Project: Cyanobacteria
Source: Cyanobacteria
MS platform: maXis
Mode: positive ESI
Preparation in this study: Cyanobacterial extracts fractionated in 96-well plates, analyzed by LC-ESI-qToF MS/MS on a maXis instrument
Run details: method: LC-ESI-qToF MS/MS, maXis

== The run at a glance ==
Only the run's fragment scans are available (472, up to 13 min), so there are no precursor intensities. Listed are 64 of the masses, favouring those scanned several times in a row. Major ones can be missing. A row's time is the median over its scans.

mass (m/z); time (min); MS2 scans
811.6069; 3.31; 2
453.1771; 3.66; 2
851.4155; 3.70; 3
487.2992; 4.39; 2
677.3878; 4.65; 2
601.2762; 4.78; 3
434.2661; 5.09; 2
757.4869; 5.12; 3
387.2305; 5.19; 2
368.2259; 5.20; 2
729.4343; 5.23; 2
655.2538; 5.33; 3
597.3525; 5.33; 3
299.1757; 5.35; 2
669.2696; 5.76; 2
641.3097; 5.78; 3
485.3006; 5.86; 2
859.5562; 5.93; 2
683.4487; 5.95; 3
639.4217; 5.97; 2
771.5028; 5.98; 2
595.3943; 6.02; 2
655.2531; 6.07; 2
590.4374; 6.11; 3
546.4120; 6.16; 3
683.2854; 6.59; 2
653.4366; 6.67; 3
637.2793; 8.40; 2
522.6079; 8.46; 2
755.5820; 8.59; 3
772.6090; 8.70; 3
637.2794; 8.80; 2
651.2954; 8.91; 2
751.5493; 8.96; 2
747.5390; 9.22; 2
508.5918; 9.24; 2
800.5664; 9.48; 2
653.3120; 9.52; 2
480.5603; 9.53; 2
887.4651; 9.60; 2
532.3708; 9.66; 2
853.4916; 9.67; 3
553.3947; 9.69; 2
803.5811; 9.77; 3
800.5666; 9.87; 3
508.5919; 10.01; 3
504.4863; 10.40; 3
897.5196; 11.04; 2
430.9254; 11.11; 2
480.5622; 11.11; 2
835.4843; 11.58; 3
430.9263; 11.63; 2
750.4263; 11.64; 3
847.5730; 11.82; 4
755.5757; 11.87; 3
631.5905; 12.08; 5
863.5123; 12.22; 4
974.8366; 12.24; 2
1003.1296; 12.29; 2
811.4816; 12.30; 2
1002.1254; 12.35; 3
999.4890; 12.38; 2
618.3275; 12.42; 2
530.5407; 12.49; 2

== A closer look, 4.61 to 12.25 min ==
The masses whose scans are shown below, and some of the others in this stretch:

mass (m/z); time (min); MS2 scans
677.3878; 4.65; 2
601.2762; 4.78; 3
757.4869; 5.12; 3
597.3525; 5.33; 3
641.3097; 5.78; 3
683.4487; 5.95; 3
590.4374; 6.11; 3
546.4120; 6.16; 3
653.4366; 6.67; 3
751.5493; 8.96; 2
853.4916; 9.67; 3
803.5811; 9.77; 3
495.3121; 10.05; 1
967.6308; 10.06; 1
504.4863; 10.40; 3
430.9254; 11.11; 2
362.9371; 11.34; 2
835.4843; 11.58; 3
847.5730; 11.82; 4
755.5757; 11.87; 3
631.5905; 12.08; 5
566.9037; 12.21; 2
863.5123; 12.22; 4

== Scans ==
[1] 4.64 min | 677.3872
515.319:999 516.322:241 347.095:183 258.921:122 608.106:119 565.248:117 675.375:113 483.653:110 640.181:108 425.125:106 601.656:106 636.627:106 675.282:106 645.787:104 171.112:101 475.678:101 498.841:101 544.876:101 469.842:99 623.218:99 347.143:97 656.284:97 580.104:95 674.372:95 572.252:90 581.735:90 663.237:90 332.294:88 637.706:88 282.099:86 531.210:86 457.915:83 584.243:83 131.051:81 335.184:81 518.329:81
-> Ion formula probably C35H58NaO11+.

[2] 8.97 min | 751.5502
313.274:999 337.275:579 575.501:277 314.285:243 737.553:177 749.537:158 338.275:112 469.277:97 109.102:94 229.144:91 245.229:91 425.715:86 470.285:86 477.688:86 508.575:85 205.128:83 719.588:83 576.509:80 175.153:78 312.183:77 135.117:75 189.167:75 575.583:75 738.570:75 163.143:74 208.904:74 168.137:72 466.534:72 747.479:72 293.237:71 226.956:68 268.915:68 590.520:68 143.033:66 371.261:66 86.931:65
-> Ion formula probably C40H80O10P+.
Assigned peaks: m/z 575.583 C39H75O2+; m/z 371.261 C24H35O3+; m/z 337.275 C21H37O3+; m/z 313.274 C19H37O3+; m/z 245.229 C18H29+; m/z 229.144 C12H21O4+; m/z 226.956 C4H4O9P+; m/z 143.033 C6H7O4+; m/z 135.117 C10H15+; m/z 109.102 C8H13+

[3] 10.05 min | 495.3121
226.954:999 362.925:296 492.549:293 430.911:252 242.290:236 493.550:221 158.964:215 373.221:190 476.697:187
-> Ion formula probably C29H44NaO5+. This ion alone may not settle the call.

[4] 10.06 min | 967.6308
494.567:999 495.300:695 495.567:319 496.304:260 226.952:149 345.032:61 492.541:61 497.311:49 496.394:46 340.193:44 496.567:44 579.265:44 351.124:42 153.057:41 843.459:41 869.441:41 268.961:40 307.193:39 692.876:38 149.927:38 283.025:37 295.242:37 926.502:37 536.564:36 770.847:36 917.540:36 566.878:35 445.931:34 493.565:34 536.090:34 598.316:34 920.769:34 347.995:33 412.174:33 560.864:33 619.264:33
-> Ion formula probably C51H93NaO13P+. Some main peaks are unassigned, so the spectrum may be mixed.

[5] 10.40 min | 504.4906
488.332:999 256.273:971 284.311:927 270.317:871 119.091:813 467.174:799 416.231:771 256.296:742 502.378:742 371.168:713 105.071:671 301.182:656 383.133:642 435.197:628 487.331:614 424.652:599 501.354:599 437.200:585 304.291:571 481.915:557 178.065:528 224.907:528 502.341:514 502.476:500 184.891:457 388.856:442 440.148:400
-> Ion formula probably C32H67KN+. This ion alone may not settle the call. Some main peaks are unassigned, so the spectrum may be mixed.

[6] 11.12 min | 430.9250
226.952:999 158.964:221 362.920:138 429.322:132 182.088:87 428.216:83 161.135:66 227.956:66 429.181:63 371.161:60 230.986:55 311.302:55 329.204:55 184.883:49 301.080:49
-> Likely inorganic or metal-containing ion.

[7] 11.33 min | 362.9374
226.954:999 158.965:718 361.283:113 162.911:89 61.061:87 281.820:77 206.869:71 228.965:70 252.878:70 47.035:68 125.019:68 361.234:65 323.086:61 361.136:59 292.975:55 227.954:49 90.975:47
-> Likely inorganic or metal-containing ion.

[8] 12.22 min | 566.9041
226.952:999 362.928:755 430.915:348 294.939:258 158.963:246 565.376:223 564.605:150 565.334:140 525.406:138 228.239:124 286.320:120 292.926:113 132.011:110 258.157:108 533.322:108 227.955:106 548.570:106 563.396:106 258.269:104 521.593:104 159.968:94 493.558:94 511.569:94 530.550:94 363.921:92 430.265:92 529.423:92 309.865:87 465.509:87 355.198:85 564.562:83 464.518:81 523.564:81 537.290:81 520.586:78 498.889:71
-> Likely inorganic or metal-containing ion. This scan alone may not settle the call.

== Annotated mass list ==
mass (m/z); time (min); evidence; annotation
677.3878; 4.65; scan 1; tentatively C35H58NaO11+
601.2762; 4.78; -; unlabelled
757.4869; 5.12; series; probably an ethoxylated polymer, in a series with steps of C2H4O
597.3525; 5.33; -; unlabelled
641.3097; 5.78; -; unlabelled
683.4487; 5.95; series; probably an ethoxylated polymer, in a series with steps of C2H4O
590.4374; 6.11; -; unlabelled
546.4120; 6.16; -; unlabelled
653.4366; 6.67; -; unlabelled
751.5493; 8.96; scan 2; tentatively C40H80O10P+
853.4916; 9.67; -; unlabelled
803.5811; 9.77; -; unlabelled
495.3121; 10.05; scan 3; tentatively C29H44NaO5+
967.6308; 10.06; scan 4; tentatively C51H93NaO13P+ (the spectrum may be mixed)
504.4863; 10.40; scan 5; tentatively C32H67KN+ (the spectrum may be mixed)
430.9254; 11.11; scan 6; probably an inorganic or metal-containing ion
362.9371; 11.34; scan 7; probably an inorganic or metal-containing ion
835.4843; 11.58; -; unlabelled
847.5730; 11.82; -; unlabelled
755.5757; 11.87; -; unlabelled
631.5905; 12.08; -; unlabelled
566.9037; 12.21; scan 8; probably an inorganic or metal-containing ion
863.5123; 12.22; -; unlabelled